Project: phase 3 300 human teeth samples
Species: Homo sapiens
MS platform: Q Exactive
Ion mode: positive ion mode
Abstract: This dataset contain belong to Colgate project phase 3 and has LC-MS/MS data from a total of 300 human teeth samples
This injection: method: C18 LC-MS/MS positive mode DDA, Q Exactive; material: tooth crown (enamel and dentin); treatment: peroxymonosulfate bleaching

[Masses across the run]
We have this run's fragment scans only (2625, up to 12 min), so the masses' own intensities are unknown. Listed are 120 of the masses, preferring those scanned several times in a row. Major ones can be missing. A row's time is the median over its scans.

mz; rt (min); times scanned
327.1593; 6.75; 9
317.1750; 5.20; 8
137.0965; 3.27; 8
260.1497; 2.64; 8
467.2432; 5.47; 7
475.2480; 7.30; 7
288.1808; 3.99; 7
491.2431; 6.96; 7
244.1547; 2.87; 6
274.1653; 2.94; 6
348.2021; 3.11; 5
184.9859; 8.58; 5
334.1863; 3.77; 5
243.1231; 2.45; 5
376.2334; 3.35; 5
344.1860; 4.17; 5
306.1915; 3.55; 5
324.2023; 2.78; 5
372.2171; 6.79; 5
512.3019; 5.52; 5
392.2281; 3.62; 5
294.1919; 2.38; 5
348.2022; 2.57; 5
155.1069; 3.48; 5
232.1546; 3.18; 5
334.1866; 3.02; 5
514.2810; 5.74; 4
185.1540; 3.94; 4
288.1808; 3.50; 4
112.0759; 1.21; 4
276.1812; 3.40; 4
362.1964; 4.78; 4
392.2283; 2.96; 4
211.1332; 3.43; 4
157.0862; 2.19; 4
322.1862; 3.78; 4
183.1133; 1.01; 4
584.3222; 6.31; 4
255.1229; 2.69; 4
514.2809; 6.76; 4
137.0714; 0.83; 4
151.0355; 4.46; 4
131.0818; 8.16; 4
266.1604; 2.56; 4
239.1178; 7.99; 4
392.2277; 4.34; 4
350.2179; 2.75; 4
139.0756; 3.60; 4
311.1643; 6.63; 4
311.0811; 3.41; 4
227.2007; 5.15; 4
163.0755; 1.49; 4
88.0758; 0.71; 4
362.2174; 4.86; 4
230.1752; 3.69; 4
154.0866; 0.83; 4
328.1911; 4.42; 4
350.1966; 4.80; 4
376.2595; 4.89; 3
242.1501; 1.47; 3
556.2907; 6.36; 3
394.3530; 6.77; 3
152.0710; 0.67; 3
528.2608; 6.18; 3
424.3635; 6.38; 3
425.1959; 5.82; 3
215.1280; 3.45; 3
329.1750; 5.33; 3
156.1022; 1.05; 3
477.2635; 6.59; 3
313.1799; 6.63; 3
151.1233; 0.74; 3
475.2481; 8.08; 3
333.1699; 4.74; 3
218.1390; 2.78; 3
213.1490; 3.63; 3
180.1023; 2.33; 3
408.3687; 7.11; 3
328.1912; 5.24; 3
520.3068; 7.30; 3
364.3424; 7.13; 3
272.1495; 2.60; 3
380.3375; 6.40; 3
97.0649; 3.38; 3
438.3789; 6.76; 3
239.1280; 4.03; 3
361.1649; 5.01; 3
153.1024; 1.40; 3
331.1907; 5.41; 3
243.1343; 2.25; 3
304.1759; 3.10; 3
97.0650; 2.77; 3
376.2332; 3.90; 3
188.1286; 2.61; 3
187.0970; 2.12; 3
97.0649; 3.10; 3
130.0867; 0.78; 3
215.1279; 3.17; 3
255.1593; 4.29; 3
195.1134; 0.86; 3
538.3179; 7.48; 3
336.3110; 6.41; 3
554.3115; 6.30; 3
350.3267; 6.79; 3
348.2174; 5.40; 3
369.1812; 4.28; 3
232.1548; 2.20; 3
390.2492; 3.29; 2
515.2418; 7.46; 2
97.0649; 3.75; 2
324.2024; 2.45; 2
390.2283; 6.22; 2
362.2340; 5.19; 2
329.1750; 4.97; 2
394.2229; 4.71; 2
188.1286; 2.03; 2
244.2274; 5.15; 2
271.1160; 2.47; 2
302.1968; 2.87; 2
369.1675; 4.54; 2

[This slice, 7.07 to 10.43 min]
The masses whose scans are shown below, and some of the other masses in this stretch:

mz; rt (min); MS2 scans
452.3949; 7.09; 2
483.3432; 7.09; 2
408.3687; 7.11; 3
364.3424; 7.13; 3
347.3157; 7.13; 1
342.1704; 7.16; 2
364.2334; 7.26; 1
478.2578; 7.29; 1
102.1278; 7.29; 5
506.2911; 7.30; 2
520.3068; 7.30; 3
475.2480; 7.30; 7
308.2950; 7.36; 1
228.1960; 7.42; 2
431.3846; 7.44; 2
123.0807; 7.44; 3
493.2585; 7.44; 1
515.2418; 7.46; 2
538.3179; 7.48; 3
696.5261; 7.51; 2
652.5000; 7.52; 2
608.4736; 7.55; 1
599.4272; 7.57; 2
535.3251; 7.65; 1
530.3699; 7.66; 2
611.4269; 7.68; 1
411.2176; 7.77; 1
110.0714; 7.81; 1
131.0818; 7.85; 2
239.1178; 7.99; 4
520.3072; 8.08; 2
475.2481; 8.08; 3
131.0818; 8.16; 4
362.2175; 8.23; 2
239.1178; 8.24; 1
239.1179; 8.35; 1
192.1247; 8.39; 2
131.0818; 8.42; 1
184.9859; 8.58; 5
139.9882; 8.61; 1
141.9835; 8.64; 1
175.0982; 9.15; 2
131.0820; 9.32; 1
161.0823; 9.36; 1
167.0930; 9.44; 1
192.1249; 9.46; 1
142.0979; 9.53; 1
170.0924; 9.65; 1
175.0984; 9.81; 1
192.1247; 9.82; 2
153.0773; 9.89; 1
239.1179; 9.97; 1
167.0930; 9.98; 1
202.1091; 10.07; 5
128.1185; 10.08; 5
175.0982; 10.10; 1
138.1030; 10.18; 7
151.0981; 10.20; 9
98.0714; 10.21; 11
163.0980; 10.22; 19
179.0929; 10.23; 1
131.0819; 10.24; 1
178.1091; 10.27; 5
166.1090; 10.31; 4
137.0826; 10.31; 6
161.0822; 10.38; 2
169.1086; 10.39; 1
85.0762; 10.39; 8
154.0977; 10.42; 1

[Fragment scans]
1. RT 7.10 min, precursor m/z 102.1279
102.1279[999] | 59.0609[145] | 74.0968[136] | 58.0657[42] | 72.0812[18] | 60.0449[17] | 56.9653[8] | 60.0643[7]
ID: Composition C6H16N+; not identified further. Likely class: Organonitrogen compounds.
Peaks:
  58.0657 = C3H8N+ (loss of C3H8)
  72.0812 = C4H10N+ (loss of C2H6)
  74.0968 = C4H12N+ (loss of C2H4)
  102.1279 = precursor

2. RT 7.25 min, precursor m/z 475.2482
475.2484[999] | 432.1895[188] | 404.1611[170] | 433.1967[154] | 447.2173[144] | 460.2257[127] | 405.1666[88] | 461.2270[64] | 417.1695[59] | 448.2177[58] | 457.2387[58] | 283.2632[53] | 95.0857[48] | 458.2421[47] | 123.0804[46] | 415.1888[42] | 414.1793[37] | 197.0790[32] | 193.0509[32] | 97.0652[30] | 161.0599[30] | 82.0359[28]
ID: Precursor loses H2O to 457.2387, C2H4 to 447.2173. Fragments with one fitting formula: 97.0652 C6H9O+, 95.0857 C7H11+.

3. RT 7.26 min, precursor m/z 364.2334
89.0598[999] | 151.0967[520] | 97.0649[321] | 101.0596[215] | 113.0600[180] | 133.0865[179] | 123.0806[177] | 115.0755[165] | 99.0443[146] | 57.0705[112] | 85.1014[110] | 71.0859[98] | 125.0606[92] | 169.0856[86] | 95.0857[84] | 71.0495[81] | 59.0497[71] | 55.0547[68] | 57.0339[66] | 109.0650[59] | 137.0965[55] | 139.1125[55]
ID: Ion formula probably C17H34NO7+.
Peaks:
  55.0547 = C4H7+
  57.0339 = C3H5O+
  57.0705 = C4H9+
  59.0497 = C3H7O+
  71.0495 = C4H7O+
  71.0859 = C5H11+
  85.1014 = C6H13+
  89.0598 = C4H9O2+
  95.0857 = C7H11+
  97.0649 = C6H9O+
  99.0443 = C5H7O2+
  101.0596 = C5H9O2+
  109.0650 = C7H9O+
  113.0600 = C6H9O2+
  115.0755 = C6H11O2+
  125.0606 = C7H9O2+
  133.0865 = C6H13O3+
  137.0965 = C9H13O+
  139.1125 = C9H15O+
  151.0967 = C6H15O4+
  169.0856 = C9H13O3+

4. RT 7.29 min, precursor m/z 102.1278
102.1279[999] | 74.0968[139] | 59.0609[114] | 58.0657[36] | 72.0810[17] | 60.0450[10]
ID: [M+H]+ of C6H15N; best candidate, uncertain: Triethylamine, CCN(CC)CC. Likely class: Organonitrogen compounds.
Possible structures for C6H15N [M+H]+ (probability):
  Triethylamine, CCN(CC)CC 57%
  N,N-dimethylbutylamine, CCCCN(C)C 4%
  hexylamine, CCCCCCN 3%
  none of these 36%
Peaks:
  58.0657 = C3H8N+ (loss of C3H8)
  72.0810 = C4H10N+ (loss of C2H6)
  74.0968 = C4H12N+ (loss of C2H4)
  102.1279 = precursor

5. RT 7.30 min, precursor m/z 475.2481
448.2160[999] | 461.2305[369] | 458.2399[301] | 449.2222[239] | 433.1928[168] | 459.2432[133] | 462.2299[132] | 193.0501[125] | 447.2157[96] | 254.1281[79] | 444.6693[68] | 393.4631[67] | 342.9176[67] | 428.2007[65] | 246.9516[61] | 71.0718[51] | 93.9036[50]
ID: Ion formula probably C30H35O5+. This ion alone may not settle the call. Much of the strong signal is not assigned to this ion.

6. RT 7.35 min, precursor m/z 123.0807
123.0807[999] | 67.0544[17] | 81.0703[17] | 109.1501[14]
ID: Likely formula C8H10O ([M+H]+, ion C8H11O+).
Peaks:
  67.0544 = C5H7+ (loss of C3H4O)
  81.0703 = C6H9+ (loss of C2H2O)

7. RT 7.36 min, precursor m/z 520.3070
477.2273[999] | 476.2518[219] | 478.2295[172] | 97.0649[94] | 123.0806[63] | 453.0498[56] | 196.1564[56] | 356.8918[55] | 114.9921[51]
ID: Fragments with one fitting formula: 97.0649 C6H9O+.

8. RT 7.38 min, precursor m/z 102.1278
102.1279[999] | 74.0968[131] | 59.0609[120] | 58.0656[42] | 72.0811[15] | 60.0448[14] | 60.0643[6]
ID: Likely Triethylamine, CCN(CC)CC (C6H15N, [M+H]+). Likely class: Organonitrogen compounds.
Possible structures for C6H15N [M+H]+ (probability):
  Triethylamine, CCN(CC)CC 80%
  none of these 20%
Peaks:
  58.0656 = C3H8N+ (loss of C3H8)
  72.0811 = C4H10N+ (loss of C2H6)
  74.0968 = C4H12N+ (loss of C2H4)
  102.1279 = precursor

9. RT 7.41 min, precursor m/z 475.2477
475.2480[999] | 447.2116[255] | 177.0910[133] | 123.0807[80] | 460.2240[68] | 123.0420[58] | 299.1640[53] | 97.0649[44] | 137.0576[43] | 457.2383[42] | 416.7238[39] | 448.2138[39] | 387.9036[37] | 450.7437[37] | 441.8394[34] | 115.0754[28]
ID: Ion formula probably C30H35O5+. This ion alone may not settle the call.

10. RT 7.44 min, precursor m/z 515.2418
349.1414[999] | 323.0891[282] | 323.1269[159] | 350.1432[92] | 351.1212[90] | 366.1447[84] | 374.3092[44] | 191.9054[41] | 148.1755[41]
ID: Ion formula probably C30H36NaO6+. This ion alone may not settle the call.
Peaks:
  323.0891 = C17H16NaO5+
  323.1269 = C18H20NaO4+
  349.1414 = C20H22NaO4+
  351.1212 = C19H20NaO5+

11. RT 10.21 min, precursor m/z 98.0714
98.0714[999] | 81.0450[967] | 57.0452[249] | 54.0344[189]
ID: Composition C4H8N3+; not identified further.
Peaks:
  54.0344 = C3H4N+ (loss of CH4N2)
  57.0452 = C2H5N2+ (loss of C2H3N)
  81.0450 = C4H5N2+ (loss of NH3)
  98.0714 = precursor

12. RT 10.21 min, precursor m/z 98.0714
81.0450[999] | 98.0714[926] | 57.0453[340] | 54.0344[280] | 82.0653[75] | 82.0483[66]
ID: Composition C4H8N3+; not identified further.
Peaks:
  54.0344 = C3H4N+ (loss of CH4N2)
  57.0453 = C2H5N2+ (loss of C2H3N)
  81.0450 = C4H5N2+ (loss of NH3)
  98.0714 = precursor

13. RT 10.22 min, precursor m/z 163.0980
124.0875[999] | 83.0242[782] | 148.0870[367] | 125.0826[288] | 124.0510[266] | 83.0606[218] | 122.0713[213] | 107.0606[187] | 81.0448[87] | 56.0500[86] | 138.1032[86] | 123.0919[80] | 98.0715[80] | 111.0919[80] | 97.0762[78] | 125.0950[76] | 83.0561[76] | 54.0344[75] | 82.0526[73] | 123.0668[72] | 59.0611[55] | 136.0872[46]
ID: Composition C8H11N4+; not identified further.
Peaks:
  54.0344 = C3H4N+
  56.0500 = C3H6N+
  59.0611 = C2H7N2+
  81.0448 = C4H5N2+ (loss of C4H6N2)
  83.0606 = C4H7N2+ (loss of C4H4N2)
  97.0762 = C5H9N2+ (loss of C3H2N2)
  98.0715 = C4H8N3+ (loss of C4H3N)
  107.0606 = C6H7N2+ (loss of C2H4N2)
  122.0713 = C6H8N3+ (loss of C2H3N)
  124.0875 = C6H10N3+ (loss of C2HN)
  125.0826 = C5H9N4+ (loss of C3H2)
  136.0872 = C7H10N3+ (loss of HCN)

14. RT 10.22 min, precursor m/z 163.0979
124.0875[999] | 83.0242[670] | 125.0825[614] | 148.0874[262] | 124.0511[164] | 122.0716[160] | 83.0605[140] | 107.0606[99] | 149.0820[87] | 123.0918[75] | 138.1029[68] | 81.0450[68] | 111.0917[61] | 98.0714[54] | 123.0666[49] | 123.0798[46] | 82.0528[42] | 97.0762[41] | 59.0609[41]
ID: Composition C8H11N4+; not identified further.
Peaks:
  59.0609 = C2H7N2+
  81.0450 = C4H5N2+ (loss of C4H6N2)
  83.0605 = C4H7N2+ (loss of C4H4N2)
  97.0762 = C5H9N2+ (loss of C3H2N2)
  98.0714 = C4H8N3+ (loss of C4H3N)
  107.0606 = C6H7N2+ (loss of C2H4N2)
  122.0716 = C6H8N3+ (loss of C2H3N)
  124.0875 = C6H10N3+ (loss of C2HN)
  125.0825 = C5H9N4+ (loss of C3H2)
  149.0820 = C7H9N4+ (loss of CH2)

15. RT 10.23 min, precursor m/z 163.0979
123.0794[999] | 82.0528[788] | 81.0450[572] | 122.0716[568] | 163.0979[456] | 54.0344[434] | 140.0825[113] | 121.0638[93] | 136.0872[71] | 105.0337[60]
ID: Composition C8H11N4+; not identified further.
Peaks:
  54.0344 = C3H4N+
  81.0450 = C4H5N2+ (loss of C4H6N2)
  122.0716 = C6H8N3+ (loss of C2H3N)
  136.0872 = C7H10N3+ (loss of HCN)
  163.0979 = precursor

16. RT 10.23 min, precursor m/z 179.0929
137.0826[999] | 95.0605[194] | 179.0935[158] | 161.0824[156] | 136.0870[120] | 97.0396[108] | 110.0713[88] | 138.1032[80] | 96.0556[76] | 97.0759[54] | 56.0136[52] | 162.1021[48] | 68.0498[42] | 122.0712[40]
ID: Composition C8H11N4O+; not identified further.
Peaks:
  56.0136 = C2H2NO+
  68.0498 = C4H6N+
  95.0605 = C5H7N2+ (loss of C3H4N2O)
  96.0556 = C4H6N3+ (loss of C4H5NO)
  97.0396 = C4H5N2O+ (loss of C4H6N2)
  97.0759 = C5H9N2+ (loss of C3H2N2O)
  110.0713 = C5H8N3+ (loss of C3H3NO)
  122.0712 = C6H8N3+ (loss of C2H3NO)
  136.0870 = C7H10N3+ (loss of HNCO)
  137.0826 = C6H9N4+ (loss of C2H2O)
  161.0824 = C8H9N4+ (loss of H2O)
  179.0935 = precursor

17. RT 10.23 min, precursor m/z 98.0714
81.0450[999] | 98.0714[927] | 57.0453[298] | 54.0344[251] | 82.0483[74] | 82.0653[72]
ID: Composition C4H8N3+; not identified further.
Peaks:
  54.0344 = C3H4N+ (loss of CH4N2)
  57.0453 = C2H5N2+ (loss of C2H3N)
  81.0450 = C4H5N2+ (loss of NH3)
  98.0714 = precursor

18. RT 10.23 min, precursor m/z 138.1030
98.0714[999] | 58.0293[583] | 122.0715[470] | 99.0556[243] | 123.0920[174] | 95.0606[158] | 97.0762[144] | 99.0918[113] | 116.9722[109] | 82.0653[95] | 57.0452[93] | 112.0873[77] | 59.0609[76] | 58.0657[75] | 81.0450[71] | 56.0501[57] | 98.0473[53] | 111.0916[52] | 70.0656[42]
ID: Composition C7H12N3+; not identified further.
Peaks:
  56.0501 = C3H6N+ (loss of C4H6N2)
  57.0452 = C2H5N2+ (loss of C5H7N)
  58.0657 = C3H8N+ (loss of C4H4N2)
  59.0609 = C2H7N2+ (loss of C5H5N)
  70.0656 = C4H8N+ (loss of C3H4N2)
  81.0450 = C4H5N2+ (loss of C3H7N)
  82.0653 = C5H8N+ (loss of C2H4N2)
  95.0606 = C5H7N2+ (loss of C2H5N)
  97.0762 = C5H9N2+ (loss of C2H3N)
  98.0714 = C4H8N3+ (loss of C3H4)
  99.0918 = C5H11N2+ (loss of C2HN)
  111.0916 = C6H11N2+ (loss of HCN)
  112.0873 = C5H10N3+ (loss of C2H2)
  122.0715 = C6H8N3+ (loss of CH4)

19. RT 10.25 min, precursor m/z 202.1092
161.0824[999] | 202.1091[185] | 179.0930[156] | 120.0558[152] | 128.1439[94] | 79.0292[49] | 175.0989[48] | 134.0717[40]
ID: Composition C10H12N5+; not identified further.
Peaks:
  79.0292 = C4H3N2+
  120.0558 = C6H6N3+ (loss of C4H6N2)
  134.0717 = C7H8N3+ (loss of C3H4N2)
  161.0824 = C8H9N4+ (loss of C2H3N)
  175.0989 = C9H11N4+ (loss of HCN)
  202.1091 = precursor

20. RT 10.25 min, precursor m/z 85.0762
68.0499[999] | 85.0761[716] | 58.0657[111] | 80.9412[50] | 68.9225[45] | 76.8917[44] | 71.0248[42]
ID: Composition C4H9N2+; not identified further.
Peaks:
  58.0657 = C3H8N+ (loss of HCN)
  68.0499 = C4H6N+ (loss of NH3)
  85.0761 = precursor

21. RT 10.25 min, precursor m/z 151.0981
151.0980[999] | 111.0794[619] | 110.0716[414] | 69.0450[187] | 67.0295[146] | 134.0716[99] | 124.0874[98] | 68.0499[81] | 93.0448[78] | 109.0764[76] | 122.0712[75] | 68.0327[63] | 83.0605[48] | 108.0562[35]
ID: Composition C7H11N4+; not identified further.
Peaks:
  67.0295 = C3H3N2+ (loss of C4H8N2)
  68.0499 = C4H6N+ (loss of C3H5N3)
  69.0450 = C3H5N2+ (loss of C4H6N2)
  83.0605 = C4H7N2+ (loss of C3H4N2)
  93.0448 = C5H5N2+ (loss of C2H6N2)
  108.0562 = C5H6N3+ (loss of C2H5N)
  109.0764 = C6H9N2+ (loss of CH2N2)
  110.0716 = C5H8N3+ (loss of C2H3N)
  122.0712 = C6H8N3+ (loss of CH3N)
  124.0874 = C6H10N3+ (loss of HCN)
  134.0716 = C7H8N3+ (loss of NH3)
  151.0980 = precursor

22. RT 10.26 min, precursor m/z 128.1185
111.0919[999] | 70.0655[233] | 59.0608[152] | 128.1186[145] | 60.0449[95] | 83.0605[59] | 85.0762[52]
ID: Composition C6H14N3+; not identified further.
Possible structures for C6H13N3 [M+H]+ (probability):
  2-(2-methyl-4,5-dihydroimidazol-1-yl)ethanamine, CC1=NCCN1CCN 10%
  none of these 90%
Peaks:
  59.0608 = C2H7N2+ (loss of C4H7N)
  70.0655 = C4H8N+ (loss of C2H6N2)
  83.0605 = C4H7N2+ (loss of C2H7N)
  85.0762 = C4H9N2+ (loss of C2H5N)
  111.0919 = C6H11N2+ (loss of NH3)
  128.1186 = precursor

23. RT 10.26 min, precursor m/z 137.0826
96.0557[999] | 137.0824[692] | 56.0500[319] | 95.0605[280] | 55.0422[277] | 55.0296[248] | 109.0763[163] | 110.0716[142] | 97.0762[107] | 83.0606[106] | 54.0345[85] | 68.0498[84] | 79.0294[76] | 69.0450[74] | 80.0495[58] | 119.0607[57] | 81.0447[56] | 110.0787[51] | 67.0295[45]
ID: Composition C6H9N4+; not identified further.
Peaks:
  54.0345 = C3H4N+ (loss of C3H5N3)
  55.0296 = C2H3N2+ (loss of C4H6N2)
  56.0500 = C3H6N+ (loss of C3H3N3)
  67.0295 = C3H3N2+ (loss of C3H6N2)
  68.0498 = C4H6N+ (loss of C2H3N3)
  69.0450 = C3H5N2+ (loss of C3H4N2)
  79.0294 = C4H3N2+ (loss of C2H6N2)
  80.0495 = C5H6N+ (loss of CH3N3)
  81.0447 = C4H5N2+ (loss of C2H4N2)
  83.0606 = C4H7N2+ (loss of C2H2N2)
  95.0605 = C5H7N2+ (loss of CH2N2)
  96.0557 = C4H6N3+ (loss of C2H3N)
  97.0762 = C5H9N2+ (loss of CN2)
  110.0716 = C5H8N3+ (loss of HCN)
  137.0824 = precursor

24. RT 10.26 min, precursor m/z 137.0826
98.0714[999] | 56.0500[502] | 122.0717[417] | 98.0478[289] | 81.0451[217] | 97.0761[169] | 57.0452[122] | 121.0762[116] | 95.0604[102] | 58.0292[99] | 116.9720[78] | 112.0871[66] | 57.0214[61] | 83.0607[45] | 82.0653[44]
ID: Composition C6H9N4+; not identified further.
Peaks:
  56.0500 = C3H6N+ (loss of C3H3N3)
  57.0452 = C2H5N2+ (loss of C4H4N2)
  81.0451 = C4H5N2+ (loss of C2H4N2)
  82.0653 = C5H8N+ (loss of CHN3)
  83.0607 = C4H7N2+ (loss of C2H2N2)
  95.0604 = C5H7N2+ (loss of CH2N2)
  97.0761 = C5H9N2+ (loss of CN2)
  98.0714 = C4H8N3+ (loss of C2HN)

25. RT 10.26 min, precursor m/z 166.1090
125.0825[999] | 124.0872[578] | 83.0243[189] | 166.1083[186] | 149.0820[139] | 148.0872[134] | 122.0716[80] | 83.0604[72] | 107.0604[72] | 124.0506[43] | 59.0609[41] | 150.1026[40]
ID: Composition C7H12N5+; not identified further.
Peaks:
  59.0609 = C2H7N2+
  83.0604 = C4H7N2+ (loss of C3H5N3)
  107.0604 = C6H7N2+ (loss of CH5N3)
  122.0716 = C6H8N3+ (loss of CH4N2)
  124.0872 = C6H10N3+ (loss of CH2N2)
  125.0825 = C5H9N4+ (loss of C2H3N)
  149.0820 = C7H9N4+ (loss of NH3)
  166.1083 = precursor

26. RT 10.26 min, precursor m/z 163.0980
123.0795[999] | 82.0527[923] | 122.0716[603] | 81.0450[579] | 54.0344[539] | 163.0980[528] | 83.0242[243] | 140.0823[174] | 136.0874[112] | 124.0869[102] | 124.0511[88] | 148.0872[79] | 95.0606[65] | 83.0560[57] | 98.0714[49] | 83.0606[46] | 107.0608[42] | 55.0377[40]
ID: Composition C8H11N4+; not identified further.
Peaks:
  54.0344 = C3H4N+
  81.0450 = C4H5N2+ (loss of C4H6N2)
  83.0606 = C4H7N2+ (loss of C4H4N2)
  95.0606 = C5H7N2+ (loss of C3H4N2)
  98.0714 = C4H8N3+ (loss of C4H3N)
  107.0608 = C6H7N2+ (loss of C2H4N2)
  122.0716 = C6H8N3+ (loss of C2H3N)
  124.0869 = C6H10N3+ (loss of C2HN)
  136.0874 = C7H10N3+ (loss of HCN)
  163.0980 = precursor

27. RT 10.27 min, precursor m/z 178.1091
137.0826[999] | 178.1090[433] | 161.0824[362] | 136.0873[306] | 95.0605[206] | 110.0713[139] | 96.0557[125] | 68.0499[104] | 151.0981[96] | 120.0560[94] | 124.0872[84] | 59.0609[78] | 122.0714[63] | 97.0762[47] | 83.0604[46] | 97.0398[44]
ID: Composition C8H12N5+; not identified further.
Peaks:
  59.0609 = C2H7N2+
  68.0499 = C4H6N+
  83.0604 = C4H7N2+ (loss of C4H5N3)
  95.0605 = C5H7N2+ (loss of C3H5N3)
  96.0557 = C4H6N3+ (loss of C4H6N2)
  97.0762 = C5H9N2+ (loss of C3H3N3)
  110.0713 = C5H8N3+ (loss of C3H4N2)
  120.0560 = C6H6N3+ (loss of C2H6N2)
  122.0714 = C6H8N3+ (loss of C2H4N2)
  124.0872 = C6H10N3+ (loss of C2H2N2)
  136.0873 = C7H10N3+ (loss of CH2N2)
  137.0826 = C6H9N4+ (loss of C2H3N)
  151.0981 = C7H11N4+ (loss of HCN)
  161.0824 = C8H9N4+ (loss of NH3)
  178.1090 = precursor

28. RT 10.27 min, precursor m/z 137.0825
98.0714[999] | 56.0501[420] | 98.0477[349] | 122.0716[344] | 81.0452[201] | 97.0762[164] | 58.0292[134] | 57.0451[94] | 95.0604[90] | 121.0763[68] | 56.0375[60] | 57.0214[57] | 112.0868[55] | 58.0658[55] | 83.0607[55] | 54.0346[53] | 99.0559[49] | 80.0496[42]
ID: Composition C6H9N4+; not identified further.
Peaks:
  54.0346 = C3H4N+ (loss of C3H5N3)
  56.0501 = C3H6N+ (loss of C3H3N3)
  57.0451 = C2H5N2+ (loss of C4H4N2)
  80.0496 = C5H6N+ (loss of CH3N3)
  81.0452 = C4H5N2+ (loss of C2H4N2)
  83.0607 = C4H7N2+ (loss of C2H2N2)
  95.0604 = C5H7N2+ (loss of CH2N2)
  97.0762 = C5H9N2+ (loss of CN2)
  98.0714 = C4H8N3+ (loss of C2HN)

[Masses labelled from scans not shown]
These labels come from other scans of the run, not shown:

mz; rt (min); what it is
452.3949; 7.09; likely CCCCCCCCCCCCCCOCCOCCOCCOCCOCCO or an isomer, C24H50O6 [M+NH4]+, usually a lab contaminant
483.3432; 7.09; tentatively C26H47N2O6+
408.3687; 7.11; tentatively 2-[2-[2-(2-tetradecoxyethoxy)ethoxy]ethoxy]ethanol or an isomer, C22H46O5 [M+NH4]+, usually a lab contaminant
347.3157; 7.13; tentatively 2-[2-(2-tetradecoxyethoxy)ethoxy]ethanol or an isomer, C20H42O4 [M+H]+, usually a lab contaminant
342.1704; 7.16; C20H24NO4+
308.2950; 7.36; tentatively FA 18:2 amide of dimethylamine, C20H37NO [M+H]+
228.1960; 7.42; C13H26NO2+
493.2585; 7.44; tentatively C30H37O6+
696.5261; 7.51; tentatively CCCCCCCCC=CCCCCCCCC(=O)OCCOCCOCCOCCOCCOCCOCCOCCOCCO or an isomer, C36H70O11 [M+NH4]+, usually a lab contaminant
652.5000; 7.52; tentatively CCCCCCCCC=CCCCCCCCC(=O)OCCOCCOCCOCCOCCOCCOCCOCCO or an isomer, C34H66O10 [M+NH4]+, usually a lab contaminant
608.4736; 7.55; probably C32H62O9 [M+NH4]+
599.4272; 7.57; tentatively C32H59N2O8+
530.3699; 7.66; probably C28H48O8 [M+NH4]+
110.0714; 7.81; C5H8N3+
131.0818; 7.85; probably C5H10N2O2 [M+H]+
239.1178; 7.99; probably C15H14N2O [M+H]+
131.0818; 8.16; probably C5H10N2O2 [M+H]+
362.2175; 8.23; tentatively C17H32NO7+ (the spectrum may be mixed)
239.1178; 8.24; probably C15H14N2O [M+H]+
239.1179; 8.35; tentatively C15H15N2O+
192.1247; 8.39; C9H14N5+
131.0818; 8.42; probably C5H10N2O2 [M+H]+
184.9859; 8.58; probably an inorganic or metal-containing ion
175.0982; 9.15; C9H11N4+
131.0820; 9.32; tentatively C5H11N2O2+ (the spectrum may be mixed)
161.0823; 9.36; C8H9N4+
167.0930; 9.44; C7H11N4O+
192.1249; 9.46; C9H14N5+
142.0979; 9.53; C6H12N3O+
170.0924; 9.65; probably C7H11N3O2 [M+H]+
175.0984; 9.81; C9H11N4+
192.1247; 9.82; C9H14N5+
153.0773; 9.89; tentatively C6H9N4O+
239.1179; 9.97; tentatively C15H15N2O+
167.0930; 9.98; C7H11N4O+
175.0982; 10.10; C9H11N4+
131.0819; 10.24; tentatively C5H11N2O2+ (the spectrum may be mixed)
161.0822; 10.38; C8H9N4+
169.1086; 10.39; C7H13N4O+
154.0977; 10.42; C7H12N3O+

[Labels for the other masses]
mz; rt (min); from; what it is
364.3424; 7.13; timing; probably [M+NH4]+ of the molecule that gives 347.3157 (tentatively 2-[2-(2-tetradecoxyethoxy)ethoxy]ethanol or an isomer), usually a lab contaminant
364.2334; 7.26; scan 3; tentatively C17H34NO7+
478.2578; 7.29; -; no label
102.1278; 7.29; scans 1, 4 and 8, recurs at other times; likely Triethylamine, C6H15N [M+H]+, usually a lab contaminant (perhaps background, or a peak's tail)
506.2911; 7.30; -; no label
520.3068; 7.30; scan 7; no label
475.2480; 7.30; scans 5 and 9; tentatively C30H35O5+ (the spectrum may be mixed)
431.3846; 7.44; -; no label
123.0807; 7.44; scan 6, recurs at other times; probably C8H10O [M+H]+ (perhaps background, or a peak's tail)
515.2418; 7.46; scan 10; tentatively C30H36NaO6+
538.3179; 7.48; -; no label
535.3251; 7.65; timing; probably [M+Na]+ of the molecule that gives 530.3699 (C28H48O8)
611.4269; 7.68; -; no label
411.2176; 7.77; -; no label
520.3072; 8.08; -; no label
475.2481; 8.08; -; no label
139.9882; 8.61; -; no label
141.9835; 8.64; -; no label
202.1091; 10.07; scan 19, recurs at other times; C10H12N5+ (perhaps background, or a peak's tail)
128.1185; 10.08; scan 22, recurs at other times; C6H14N3+ (perhaps background, or a peak's tail)
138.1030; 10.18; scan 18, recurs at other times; C7H12N3+ (perhaps background, or a peak's tail)
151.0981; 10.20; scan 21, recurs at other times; C7H11N4+ (perhaps background, or a peak's tail)
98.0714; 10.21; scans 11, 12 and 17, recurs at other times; C4H8N3+ (perhaps background, or a peak's tail)
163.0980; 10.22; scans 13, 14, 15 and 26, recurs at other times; C8H11N4+ (perhaps background, or a peak's tail)
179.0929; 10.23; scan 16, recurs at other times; C8H11N4O+ (perhaps background, or a peak's tail)
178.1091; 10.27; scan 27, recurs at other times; C8H12N5+ (perhaps background, or a peak's tail)
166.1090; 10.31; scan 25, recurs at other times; C7H12N5+ (perhaps background, or a peak's tail)
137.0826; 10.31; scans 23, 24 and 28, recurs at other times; C6H9N4+ (perhaps background, or a peak's tail)
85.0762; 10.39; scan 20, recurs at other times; C4H9N2+ (perhaps background, or a peak's tail)

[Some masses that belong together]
- At 7.13 min, 2 masses probably come from one molecule, tentatively 2-[2-(2-tetradecoxyethoxy)ethoxy]ethanol or an isomer (C20H42O4), usually a lab contaminant: 347.3157 [M+H]+ and 364.3424 [M+NH4]+.
- At 7.66 min, 2 masses probably come from one molecule, C28H48O8: 530.3699 [M+NH4]+ and 535.3251 [M+Na]+.